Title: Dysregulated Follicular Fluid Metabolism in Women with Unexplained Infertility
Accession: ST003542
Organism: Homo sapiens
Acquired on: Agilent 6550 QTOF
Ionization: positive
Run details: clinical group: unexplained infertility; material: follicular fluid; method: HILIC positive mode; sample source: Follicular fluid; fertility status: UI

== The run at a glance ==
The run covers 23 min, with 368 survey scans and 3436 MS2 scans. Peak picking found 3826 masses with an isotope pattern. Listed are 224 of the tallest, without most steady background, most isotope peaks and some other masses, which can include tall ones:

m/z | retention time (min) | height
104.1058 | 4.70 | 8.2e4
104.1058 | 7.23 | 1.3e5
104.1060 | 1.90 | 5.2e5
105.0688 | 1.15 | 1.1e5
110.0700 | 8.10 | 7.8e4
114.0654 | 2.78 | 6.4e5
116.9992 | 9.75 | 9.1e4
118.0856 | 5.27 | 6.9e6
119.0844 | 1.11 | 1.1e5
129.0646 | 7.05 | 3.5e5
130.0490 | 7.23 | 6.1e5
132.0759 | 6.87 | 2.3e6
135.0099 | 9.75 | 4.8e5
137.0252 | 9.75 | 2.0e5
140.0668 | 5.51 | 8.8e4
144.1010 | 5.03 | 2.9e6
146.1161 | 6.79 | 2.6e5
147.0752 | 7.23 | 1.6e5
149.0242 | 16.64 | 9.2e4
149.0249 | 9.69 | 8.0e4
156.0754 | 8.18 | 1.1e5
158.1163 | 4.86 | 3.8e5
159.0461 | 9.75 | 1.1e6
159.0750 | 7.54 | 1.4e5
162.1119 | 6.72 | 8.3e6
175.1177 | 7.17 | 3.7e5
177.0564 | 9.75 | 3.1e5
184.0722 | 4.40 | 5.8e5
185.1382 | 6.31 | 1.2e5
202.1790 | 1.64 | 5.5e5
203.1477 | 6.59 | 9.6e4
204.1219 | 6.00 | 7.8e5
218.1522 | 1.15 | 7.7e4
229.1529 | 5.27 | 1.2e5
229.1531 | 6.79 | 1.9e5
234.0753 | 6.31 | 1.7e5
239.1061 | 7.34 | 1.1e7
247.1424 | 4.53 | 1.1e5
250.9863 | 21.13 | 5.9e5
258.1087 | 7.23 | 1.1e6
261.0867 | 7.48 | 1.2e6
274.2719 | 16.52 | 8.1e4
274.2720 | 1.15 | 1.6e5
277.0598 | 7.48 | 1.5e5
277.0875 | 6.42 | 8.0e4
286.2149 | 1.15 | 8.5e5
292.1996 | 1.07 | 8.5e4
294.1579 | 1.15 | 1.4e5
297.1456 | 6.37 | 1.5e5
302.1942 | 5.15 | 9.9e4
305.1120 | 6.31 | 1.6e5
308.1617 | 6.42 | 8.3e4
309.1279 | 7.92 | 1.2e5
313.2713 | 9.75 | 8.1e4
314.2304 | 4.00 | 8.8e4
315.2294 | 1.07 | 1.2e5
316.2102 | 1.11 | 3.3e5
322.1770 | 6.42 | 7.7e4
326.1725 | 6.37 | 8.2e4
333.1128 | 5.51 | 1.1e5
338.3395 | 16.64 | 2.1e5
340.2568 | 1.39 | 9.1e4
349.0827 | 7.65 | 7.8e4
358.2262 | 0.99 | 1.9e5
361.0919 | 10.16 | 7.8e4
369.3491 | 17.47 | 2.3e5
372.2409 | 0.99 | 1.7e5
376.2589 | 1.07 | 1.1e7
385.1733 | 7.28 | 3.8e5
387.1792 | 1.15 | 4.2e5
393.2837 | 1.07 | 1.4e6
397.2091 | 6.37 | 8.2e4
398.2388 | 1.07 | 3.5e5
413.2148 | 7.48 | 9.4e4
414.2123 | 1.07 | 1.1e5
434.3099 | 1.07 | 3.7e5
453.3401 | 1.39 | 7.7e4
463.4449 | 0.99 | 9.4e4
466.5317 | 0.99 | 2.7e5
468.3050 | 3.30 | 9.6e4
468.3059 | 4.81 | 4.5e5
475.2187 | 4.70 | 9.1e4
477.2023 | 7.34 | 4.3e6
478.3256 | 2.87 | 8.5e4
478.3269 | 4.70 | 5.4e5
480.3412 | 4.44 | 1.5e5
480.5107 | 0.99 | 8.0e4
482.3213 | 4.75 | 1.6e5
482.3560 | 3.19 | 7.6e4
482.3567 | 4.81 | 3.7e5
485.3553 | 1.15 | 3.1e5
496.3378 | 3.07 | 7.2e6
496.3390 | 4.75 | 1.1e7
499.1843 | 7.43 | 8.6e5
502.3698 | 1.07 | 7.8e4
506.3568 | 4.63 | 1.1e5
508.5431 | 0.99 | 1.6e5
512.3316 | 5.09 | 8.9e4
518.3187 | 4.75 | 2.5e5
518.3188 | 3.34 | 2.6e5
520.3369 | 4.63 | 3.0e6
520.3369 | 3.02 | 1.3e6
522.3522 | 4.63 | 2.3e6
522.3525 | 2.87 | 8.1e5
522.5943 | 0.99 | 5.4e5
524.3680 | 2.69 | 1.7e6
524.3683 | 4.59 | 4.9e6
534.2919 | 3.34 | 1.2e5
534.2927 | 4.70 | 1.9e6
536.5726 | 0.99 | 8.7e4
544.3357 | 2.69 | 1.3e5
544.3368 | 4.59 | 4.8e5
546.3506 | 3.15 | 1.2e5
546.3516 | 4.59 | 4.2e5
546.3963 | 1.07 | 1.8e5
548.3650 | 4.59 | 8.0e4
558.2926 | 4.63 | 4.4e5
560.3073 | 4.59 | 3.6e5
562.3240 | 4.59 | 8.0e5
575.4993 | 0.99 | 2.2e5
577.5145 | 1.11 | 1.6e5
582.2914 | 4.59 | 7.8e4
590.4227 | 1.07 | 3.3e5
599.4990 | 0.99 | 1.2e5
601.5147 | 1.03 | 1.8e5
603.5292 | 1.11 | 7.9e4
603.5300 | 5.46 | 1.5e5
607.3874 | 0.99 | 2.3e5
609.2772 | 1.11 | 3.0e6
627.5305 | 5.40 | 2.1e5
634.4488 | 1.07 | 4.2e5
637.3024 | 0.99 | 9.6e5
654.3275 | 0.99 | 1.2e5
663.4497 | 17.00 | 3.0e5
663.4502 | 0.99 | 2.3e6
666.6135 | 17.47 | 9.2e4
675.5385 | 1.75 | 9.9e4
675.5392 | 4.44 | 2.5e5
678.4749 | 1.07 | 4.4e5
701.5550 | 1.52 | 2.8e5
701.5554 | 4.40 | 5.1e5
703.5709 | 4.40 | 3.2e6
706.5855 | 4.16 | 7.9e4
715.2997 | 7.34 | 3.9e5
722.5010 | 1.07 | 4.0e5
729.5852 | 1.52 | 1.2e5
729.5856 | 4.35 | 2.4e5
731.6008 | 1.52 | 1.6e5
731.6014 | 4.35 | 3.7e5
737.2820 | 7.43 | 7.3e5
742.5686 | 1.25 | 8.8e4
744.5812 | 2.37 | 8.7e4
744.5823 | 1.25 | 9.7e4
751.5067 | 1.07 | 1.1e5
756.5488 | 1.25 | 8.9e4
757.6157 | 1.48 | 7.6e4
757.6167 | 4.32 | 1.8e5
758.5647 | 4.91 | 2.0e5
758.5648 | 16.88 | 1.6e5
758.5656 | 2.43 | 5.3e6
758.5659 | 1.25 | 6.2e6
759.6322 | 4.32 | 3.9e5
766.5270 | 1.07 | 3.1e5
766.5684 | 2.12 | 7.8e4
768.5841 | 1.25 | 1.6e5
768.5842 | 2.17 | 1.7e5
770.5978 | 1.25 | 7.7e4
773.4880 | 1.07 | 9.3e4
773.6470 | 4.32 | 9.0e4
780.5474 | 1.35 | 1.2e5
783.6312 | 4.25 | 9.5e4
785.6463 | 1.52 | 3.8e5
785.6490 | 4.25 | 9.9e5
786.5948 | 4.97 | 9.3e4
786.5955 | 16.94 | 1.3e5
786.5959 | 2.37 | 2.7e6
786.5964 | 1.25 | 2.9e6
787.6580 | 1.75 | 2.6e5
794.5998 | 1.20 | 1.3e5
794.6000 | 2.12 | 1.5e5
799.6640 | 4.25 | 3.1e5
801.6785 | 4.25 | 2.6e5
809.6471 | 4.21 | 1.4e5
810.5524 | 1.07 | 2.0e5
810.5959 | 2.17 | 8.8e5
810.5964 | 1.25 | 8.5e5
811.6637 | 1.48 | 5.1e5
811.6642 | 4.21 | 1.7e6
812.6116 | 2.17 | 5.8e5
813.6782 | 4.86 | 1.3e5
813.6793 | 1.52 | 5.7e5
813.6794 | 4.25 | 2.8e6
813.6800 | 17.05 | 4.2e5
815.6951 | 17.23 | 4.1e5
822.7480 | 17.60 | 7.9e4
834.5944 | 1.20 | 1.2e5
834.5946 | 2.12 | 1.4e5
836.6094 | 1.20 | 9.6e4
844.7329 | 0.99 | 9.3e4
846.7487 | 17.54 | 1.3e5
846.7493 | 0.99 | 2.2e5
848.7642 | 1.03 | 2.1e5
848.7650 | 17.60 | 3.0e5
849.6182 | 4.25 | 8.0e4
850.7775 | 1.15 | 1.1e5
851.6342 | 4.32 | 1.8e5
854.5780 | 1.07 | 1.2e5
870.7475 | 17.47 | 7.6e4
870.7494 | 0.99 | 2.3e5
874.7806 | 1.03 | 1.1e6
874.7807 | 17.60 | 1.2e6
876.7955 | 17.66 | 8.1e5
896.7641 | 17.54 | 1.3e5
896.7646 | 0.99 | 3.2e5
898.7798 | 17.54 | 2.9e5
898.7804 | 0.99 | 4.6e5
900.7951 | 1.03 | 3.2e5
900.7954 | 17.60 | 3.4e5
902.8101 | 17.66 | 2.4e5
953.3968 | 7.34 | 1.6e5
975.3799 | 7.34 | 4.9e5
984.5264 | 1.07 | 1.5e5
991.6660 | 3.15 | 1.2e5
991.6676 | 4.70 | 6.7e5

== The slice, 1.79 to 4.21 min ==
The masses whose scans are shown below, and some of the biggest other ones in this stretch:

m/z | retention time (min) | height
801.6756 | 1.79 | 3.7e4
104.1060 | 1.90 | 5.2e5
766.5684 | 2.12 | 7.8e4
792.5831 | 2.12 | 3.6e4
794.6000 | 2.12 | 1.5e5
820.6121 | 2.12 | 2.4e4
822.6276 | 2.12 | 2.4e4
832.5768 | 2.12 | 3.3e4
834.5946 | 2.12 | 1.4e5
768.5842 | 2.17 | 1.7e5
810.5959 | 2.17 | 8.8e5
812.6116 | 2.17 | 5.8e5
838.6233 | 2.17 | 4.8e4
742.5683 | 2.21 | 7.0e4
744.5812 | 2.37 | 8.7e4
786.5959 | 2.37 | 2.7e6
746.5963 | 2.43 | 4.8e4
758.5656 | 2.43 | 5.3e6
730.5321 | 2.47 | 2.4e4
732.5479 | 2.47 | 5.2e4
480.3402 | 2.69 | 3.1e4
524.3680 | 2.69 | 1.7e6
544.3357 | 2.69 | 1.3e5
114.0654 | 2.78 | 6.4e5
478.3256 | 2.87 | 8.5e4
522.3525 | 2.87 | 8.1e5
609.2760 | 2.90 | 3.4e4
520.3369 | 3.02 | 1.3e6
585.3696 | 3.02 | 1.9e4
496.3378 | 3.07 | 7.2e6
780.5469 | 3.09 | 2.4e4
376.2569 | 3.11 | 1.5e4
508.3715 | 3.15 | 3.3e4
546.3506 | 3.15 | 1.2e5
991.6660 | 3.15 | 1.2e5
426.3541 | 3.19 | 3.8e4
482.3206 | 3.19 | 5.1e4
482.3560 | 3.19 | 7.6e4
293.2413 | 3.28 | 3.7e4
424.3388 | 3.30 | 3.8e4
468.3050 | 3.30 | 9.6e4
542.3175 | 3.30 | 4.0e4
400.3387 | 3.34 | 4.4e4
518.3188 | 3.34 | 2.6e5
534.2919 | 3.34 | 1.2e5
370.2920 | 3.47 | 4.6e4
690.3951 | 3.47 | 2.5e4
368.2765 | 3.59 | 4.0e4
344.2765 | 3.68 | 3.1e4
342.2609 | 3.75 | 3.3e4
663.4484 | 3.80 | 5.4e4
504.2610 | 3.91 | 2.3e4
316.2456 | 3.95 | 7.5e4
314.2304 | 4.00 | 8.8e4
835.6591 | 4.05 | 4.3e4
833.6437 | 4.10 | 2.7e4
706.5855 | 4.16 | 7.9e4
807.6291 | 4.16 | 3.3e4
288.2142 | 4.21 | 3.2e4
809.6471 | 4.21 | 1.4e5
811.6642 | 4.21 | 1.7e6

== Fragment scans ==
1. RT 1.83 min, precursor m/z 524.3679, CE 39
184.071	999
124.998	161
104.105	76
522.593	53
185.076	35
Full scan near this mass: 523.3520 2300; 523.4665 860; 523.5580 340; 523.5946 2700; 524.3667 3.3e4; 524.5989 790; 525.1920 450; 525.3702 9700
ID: LPC 18:0, C26H54NO7P, [M+H]+; lysophosphatidylcholine by its class-specific fragments.
Peak formulas, by exact mass: 104.105 C5H14NO+; 124.998 C2H6O4P+; 184.071 C5H15NO4P+

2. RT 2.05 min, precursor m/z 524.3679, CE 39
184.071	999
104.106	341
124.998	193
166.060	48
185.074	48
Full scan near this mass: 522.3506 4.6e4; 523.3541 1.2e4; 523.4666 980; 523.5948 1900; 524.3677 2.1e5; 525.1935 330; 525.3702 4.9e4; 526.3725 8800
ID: LPC 18:0, C26H54NO7P, [M+H]+; lysophosphatidylcholine by its class-specific fragments. Branching and the place of the chain on the backbone are not determined.
Peak formulas, by exact mass: 104.106 C5H14NO+; 124.998 C2H6O4P+; 184.071 C5H15NO4P+

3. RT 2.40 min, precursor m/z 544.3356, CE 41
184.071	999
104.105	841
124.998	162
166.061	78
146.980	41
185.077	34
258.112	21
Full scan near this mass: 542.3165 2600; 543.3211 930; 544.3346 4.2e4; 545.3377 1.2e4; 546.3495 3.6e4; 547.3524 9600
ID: Probably LPC 20:4, C28H50NO7P, as [M+H]+.
Peak formulas, by exact mass: 104.105 C5H14NO+; 124.998 C2H6O4P+; 166.061 C5H13NO3P+; 184.071 C5H15NO4P+

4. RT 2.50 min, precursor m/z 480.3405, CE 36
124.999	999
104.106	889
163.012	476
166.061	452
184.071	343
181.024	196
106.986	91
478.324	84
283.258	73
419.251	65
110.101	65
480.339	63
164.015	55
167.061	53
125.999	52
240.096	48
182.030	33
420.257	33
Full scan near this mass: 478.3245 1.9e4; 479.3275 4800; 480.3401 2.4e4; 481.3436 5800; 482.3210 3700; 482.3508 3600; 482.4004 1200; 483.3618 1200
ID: Likely formula C24H50NO6P ([M+H]+, ion C24H51NO6P+). Likely class: Glycerophospholipids.
Peak formulas, by exact mass: 104.106 C5H14NO+; 124.999 C2H6O4P+; 166.061 C5H13NO3P+; 181.024 C5H10O5P+; 184.071 C5H15NO4P+; 240.096 C8H19NO5P+; 480.339 C24H51NO6P+ precursor

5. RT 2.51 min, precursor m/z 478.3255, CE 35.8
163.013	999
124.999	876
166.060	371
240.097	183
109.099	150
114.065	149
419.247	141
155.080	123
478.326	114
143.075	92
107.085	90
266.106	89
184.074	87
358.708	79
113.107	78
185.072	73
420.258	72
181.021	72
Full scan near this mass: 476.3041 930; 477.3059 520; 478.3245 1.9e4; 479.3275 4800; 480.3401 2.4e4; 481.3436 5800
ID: Tentative composition C24H49NO6P+. A better scan would help confirm this.
Peak formulas, by exact mass: 107.085 C8H11+; 124.999 C2H6O4P+; 163.013 C5H8O4P+; 166.060 C9H10O3+•; 240.097 C8H19NO5P+; 478.326 C24H49NO6P+ precursor

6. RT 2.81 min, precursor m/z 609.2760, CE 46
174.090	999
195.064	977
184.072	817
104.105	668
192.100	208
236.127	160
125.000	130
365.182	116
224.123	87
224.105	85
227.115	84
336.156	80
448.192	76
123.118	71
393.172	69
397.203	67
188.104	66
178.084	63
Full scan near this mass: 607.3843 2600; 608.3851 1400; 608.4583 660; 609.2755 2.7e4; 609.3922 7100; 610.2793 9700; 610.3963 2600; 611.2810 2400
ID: Formula: undetermined. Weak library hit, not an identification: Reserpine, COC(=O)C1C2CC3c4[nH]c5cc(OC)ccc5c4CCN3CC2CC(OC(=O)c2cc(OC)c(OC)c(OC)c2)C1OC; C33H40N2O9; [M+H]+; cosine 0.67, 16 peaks. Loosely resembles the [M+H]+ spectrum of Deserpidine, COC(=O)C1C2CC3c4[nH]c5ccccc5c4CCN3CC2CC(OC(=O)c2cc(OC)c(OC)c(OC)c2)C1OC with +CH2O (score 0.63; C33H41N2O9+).

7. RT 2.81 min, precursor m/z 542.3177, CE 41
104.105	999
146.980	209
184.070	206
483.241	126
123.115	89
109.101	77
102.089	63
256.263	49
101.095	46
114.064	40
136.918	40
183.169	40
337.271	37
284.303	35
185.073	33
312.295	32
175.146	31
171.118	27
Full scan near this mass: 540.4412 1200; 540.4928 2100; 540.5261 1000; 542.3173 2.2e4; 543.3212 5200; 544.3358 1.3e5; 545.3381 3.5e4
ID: Probably LPC 18:2, C26H50NO7P, as [M+Na]+.
Peak formulas, by exact mass: 101.095 C6H13O+; 104.105 C5H14NO+; 109.101 C8H13+; 123.115 C9H15+; 146.980 C2H5NaO4P+

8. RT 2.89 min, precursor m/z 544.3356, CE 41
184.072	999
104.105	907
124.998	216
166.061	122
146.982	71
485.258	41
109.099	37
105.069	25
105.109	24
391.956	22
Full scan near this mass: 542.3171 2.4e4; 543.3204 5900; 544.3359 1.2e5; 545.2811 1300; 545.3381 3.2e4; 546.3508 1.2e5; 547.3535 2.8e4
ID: Tentative composition C28H51NO7P+. This spectrum alone may not be enough to confirm it.
Peak formulas, by exact mass: 104.105 C5H14NO+; 146.982 C4H4O4P+; 166.061 C5H13NO3P+; 184.072 C5H15NO4P+

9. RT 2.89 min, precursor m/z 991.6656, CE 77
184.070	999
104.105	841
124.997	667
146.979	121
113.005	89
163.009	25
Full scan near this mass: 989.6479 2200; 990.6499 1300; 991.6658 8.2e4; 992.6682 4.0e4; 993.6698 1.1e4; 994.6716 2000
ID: Tentative composition C48H101N2O14P2+.
Peak formulas, by exact mass: 104.105 C5H14NO+; 124.997 C4HN2O3+; 146.979 C3HNO6+•

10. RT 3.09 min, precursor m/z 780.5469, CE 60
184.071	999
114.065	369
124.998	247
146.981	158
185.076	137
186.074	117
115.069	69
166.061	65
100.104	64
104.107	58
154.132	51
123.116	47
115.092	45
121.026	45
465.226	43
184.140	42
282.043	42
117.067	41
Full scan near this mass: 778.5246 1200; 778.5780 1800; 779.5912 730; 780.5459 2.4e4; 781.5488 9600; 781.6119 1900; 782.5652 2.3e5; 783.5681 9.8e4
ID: Probably PC 36:5, C44H78NO8P, as [M+H]+. A better scan would help confirm this.
Peak formulas, by exact mass: 121.026 C7H5O2+; 123.116 C9H15+; 124.998 C2H6O4P+; 166.061 C5H13NO3P+; 184.071 C5H15NO4P+; 186.074 C8H12NO4+

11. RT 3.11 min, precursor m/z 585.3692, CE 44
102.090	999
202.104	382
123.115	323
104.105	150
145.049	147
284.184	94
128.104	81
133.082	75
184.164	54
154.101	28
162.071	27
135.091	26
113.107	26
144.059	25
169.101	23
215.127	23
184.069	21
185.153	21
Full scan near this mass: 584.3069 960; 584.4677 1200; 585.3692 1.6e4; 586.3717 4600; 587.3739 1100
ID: Low-mass fragments fit 145.049 C6H9O4+, 123.115 C9H15+, 102.090 C5H12NO+. Formula: undetermined. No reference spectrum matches.

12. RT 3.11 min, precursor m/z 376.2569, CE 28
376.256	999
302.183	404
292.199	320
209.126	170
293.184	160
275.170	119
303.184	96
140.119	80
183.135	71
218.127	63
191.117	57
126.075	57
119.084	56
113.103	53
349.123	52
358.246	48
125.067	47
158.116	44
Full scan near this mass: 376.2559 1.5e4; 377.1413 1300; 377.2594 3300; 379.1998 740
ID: Likely formula C21H33N3O3 ([M+H]+, ion C21H34N3O3+). Likely class: Benzene and substituted derivatives.
Possible structures for C21H33N3O3 [M+H]+ (probability): CC(C)(C)C(=O)Nc1cc(NC(=O)C(C)(C)C)cc(NC(=O)C(C)(C)C)c1, p=0.47; other, p=0.53
Peak formulas, by exact mass: 119.084 C9H11+; 158.116 C8H16NO2+; 209.126 C11H17N2O2+; 218.127 C12H16N3O+; 292.199 C16H26N3O2+; 293.184 C16H25N2O3+; 302.183 C17H24N3O2+; 358.246 C21H32N3O2+; 376.256 C21H34N3O3+ precursor

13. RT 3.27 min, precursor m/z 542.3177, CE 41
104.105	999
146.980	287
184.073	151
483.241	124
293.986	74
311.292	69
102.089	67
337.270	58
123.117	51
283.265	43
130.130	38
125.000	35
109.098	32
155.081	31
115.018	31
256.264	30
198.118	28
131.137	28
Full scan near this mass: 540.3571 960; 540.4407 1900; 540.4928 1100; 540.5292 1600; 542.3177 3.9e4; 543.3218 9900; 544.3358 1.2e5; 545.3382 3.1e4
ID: Probably LPC 18:2, C26H50NO7P, as [M+Na]+.
Peak formulas, by exact mass: 104.105 C5H14NO+; 146.980 C2H5NaO4P+; 311.292 C20H39O2+; 337.270 C21H37O3+

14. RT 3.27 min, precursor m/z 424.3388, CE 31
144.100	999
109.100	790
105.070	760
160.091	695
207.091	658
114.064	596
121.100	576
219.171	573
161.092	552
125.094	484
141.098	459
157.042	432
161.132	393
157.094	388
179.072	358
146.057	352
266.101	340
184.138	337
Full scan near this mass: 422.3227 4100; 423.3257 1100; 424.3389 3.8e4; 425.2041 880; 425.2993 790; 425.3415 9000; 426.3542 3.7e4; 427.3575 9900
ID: Tentative composition C25H46NO4+. Much of the strong signal is not assigned to this ion.

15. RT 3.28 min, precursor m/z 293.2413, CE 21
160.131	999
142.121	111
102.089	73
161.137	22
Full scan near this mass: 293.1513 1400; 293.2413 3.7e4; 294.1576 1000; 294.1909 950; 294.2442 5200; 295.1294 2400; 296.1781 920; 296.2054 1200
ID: [M+H]+ of C14H32N2O4; best candidate, uncertain: Edetol, CC(O)CN(CCN(CC(C)O)CC(C)O)CC(C)O. Likely class: Organonitrogen compounds.
Possible structures for C14H32N2O4 [M+H]+ (probability): Edetol, CC(O)CN(CCN(CC(C)O)CC(C)O)CC(C)O, p=0.53; other, p=0.47
Peak formulas, by exact mass: 142.121 C8H16NO+; 160.131 C8H18NO2+

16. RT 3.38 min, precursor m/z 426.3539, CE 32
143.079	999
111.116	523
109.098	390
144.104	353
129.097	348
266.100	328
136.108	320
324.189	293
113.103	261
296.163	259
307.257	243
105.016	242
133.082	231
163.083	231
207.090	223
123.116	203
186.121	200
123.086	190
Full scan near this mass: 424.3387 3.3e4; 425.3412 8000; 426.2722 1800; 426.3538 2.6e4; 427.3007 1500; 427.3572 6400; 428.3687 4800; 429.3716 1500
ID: Tentative composition C25H48NO4+. A better scan would help confirm this. Much of the strong signal is not assigned to this ion.

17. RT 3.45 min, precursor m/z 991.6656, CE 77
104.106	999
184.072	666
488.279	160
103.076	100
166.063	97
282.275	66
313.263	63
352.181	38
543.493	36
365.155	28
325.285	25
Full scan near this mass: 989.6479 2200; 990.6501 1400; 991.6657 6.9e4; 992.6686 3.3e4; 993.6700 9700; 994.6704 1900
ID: Tentative composition C48H101N2O14P2+.
Peak formulas, by exact mass: 104.106 C5H14NO+; 166.063 C12H8N+; 184.072 C5H15NO4P+

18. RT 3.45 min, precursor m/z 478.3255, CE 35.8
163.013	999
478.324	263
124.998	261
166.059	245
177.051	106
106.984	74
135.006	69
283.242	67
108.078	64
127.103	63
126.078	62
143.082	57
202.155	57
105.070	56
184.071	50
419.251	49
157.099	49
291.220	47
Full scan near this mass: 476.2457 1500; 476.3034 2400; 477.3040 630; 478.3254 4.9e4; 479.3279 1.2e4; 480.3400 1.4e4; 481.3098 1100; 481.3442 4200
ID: Tentatively the lipid LPC 16:0 (C24H50NO7P, [M+H-H2O]+). Another ion of the same compound would help confirm this.
Peak formulas, by exact mass: 124.998 C2H6O4P+; 157.099 C12H13+; 163.013 C5H8O4P+; 184.071 C5H15NO4P+; 419.251 C21H40O6P+; 478.324 C24H49NO6P+ precursor

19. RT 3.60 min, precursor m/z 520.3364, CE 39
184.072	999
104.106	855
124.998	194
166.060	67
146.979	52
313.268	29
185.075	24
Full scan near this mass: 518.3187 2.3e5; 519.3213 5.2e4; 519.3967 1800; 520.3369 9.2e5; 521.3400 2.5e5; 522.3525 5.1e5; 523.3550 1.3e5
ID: Likely formula C26H50NO7P ([M+H]+, ion C26H51NO7P+). Likely class: Glycerophospholipids.
Peak formulas, by exact mass: 104.106 C5H14NO+; 124.998 C2H6O4P+; 184.072 C5H15NO4P+

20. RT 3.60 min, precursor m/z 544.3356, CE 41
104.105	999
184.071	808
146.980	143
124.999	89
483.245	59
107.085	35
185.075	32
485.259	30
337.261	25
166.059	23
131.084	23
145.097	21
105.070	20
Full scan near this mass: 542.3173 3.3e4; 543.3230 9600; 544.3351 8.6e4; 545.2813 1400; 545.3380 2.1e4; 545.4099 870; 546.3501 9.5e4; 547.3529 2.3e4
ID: Probably LPC 18:1, C26H52NO7P, as [M+Na]+. Another ion of the same compound would help confirm this.
Peak formulas, by exact mass: 104.105 C5H14NO+; 146.980 C2H5NaO4P+

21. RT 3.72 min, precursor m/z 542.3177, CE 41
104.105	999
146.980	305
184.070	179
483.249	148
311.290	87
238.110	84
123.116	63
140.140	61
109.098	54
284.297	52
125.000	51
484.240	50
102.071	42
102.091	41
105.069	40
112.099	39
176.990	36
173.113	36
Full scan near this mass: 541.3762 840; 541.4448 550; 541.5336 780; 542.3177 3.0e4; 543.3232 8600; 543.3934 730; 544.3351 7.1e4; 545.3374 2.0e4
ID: Probably LPC 18:2, C26H50NO7P, as [M+Na]+. Another ion of the same compound would help confirm this.
Peak formulas, by exact mass: 104.105 C5H14NO+; 105.069 C8H9+; 123.116 C9H15+; 146.980 C2H5NaO4P+; 484.240 C22H40NNaO7P+

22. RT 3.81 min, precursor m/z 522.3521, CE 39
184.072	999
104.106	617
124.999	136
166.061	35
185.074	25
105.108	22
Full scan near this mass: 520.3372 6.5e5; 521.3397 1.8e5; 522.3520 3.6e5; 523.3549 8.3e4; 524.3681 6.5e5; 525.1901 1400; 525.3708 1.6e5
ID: lysophosphatidylcholine; LPC 18:1; C26H52NO7P; [M+H]+. Double-bond position and branching are not determined.
Peak formulas, by exact mass: 104.106 C5H14NO+; 124.999 C2H6O4P+; 184.072 C5H15NO4P+

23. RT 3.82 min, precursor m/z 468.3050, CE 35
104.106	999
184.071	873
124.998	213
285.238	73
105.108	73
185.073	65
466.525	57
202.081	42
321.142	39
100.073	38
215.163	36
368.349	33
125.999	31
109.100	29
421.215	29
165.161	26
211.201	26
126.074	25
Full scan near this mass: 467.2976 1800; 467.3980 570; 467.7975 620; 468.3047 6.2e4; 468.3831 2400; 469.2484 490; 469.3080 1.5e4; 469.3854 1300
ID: LPC 14:0, C22H46NO7P, [M+H]+; lysophosphatidylcholine by its class-specific fragments. Branching and the place of the chain on the backbone are not determined.
Peak formulas, by exact mass: 104.106 C5H14NO+; 124.998 C2H6O4P+; 184.071 C5H15NO4P+; 202.081 C5H17NO5P+

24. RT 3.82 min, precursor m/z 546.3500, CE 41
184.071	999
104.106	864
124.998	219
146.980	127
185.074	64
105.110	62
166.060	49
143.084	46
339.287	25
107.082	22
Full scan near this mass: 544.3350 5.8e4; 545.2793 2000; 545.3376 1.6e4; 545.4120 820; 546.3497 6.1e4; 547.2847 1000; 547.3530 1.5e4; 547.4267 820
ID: Composition C26H54NNaO7P+; not identified further. Likely class: Glycerophospholipids. Another ion of the same compound would help confirm this.
Peak formulas, by exact mass: 104.106 C5H14NO+; 143.084 C11H11+; 146.980 C2H5NaO4P+

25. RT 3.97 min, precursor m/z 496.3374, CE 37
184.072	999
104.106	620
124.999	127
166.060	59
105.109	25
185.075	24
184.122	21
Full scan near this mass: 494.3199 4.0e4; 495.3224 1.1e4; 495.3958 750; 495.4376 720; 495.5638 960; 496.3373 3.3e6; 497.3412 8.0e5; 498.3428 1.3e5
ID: [M+H]+ of LPC 16:0, C24H50NO7P (rule-based lipid annotation).
Peak formulas, by exact mass: 104.106 C5H14NO+; 124.999 C2H6O4P+; 166.060 C5H13NO3P+; 184.072 C5H15NO4P+

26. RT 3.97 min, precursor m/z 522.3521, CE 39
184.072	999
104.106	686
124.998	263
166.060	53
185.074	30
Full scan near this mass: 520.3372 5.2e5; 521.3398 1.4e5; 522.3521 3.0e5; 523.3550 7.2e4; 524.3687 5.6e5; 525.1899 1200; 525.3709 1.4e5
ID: [M+H]+ of LPC 18:1, C26H52NO7P (rule-based lipid annotation).
Peak formulas, by exact mass: 104.106 C5H14NO+; 124.998 C2H6O4P+; 184.072 C5H15NO4P+

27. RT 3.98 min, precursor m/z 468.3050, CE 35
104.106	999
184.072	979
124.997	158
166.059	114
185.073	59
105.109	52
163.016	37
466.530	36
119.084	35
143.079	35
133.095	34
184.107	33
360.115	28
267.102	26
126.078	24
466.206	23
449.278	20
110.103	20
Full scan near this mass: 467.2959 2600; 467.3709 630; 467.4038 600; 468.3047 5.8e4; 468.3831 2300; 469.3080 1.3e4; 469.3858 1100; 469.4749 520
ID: LPC 14:0, C22H46NO7P, [M+H]+; lysophosphatidylcholine by its class-specific fragments.
Peak formulas, by exact mass: 104.106 C5H14NO+; 184.072 C5H15NO4P+

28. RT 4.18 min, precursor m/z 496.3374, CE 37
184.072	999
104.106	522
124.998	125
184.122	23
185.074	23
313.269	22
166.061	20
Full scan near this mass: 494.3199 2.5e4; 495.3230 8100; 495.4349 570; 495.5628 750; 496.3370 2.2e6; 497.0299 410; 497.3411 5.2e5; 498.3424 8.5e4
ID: Fragments are those of a lysophosphatidylcholine. Mass fits LPC 16:0, C24H50NO7P, as [M+H]+.
Peak formulas, by exact mass: 104.106 C5H14NO+; 124.998 C2H6O4P+; 184.072 C5H15NO4P+

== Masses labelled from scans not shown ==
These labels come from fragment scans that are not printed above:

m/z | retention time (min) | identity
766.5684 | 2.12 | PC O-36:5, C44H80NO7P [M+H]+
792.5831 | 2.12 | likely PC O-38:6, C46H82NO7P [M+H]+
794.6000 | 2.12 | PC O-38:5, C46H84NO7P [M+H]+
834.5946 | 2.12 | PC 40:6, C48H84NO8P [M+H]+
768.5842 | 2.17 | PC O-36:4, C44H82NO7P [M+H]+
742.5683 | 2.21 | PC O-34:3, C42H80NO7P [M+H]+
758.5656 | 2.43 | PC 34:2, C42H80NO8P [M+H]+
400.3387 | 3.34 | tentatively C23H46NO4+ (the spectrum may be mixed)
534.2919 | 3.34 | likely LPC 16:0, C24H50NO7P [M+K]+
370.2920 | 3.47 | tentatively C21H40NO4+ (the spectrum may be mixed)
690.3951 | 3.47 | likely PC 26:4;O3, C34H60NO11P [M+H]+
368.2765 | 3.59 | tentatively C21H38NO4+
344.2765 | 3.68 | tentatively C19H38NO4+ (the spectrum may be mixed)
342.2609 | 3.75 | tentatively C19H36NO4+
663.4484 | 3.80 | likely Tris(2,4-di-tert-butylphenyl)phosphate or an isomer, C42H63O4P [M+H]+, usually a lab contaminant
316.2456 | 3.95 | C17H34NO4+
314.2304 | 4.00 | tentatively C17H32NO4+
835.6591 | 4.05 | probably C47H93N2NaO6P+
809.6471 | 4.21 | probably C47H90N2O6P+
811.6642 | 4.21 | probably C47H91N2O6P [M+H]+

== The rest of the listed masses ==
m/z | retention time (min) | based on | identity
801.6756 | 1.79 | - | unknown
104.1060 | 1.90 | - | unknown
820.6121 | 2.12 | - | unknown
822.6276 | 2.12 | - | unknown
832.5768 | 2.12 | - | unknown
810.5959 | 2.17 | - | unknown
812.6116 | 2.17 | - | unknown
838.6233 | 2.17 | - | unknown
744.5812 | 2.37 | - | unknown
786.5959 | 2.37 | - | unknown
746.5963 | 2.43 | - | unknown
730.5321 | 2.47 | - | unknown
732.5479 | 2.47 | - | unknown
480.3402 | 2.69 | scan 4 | probably C24H50NO6P [M+H]+
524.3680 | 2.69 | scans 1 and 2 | LPC 18:0, C26H54NO7P [M+H]+
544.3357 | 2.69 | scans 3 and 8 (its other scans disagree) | likely LPC 20:4, C28H50NO7P [M+H]+
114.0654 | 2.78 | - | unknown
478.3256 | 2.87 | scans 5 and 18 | tentatively LPC 16:0, C24H50NO7P [M+H-H2O]+
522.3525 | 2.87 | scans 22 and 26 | LPC 18:1, C26H52NO7P [M+H]+
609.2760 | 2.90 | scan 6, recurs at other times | unknown (perhaps background, or a peak's tail)
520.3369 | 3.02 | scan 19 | probably C26H50NO7P [M+H]+
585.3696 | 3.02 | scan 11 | unknown
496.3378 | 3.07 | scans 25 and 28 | LPC 16:0, C24H50NO7P [M+H]+
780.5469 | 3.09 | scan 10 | likely PC 36:5, C44H78NO8P [M+H]+
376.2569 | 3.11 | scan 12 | probably C21H33N3O3 [M+H]+
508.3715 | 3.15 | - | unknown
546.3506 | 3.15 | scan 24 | probably C26H54NNaO7P+
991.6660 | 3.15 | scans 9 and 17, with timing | probably [2M+H]+ of the molecule that gives 496.3378 (LPC 16:0)
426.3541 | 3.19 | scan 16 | tentatively C25H48NO4+ (the spectrum may be mixed)
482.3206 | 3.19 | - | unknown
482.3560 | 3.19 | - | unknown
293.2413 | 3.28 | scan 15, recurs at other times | tentatively Edetol, C14H32N2O4 [M+H]+, usually a lab contaminant (perhaps background, or a peak's tail)
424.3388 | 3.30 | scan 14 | tentatively C25H46NO4+ (the spectrum may be mixed)
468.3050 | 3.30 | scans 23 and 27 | LPC 14:0, C22H46NO7P [M+H]+
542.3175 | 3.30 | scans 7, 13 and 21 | likely LPC 18:2, C26H50NO7P [M+Na]+
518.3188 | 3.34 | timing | probably [M+Na]+ of the molecule that gives 534.2919 (likely LPC 16:0)
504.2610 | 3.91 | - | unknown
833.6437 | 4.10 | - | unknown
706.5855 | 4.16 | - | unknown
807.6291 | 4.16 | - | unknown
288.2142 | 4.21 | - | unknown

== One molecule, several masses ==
- At 3.07 min, 2 masses probably come from one molecule, LPC 16:0 (C24H50NO7P): 496.3378 [M+H]+ and 991.6660 [2M+H]+.
- At 3.34 min, 2 masses probably come from one molecule, likely LPC 16:0 (C24H50NO7P): 534.2919 [M+K]+ and 518.3188 [M+Na]+.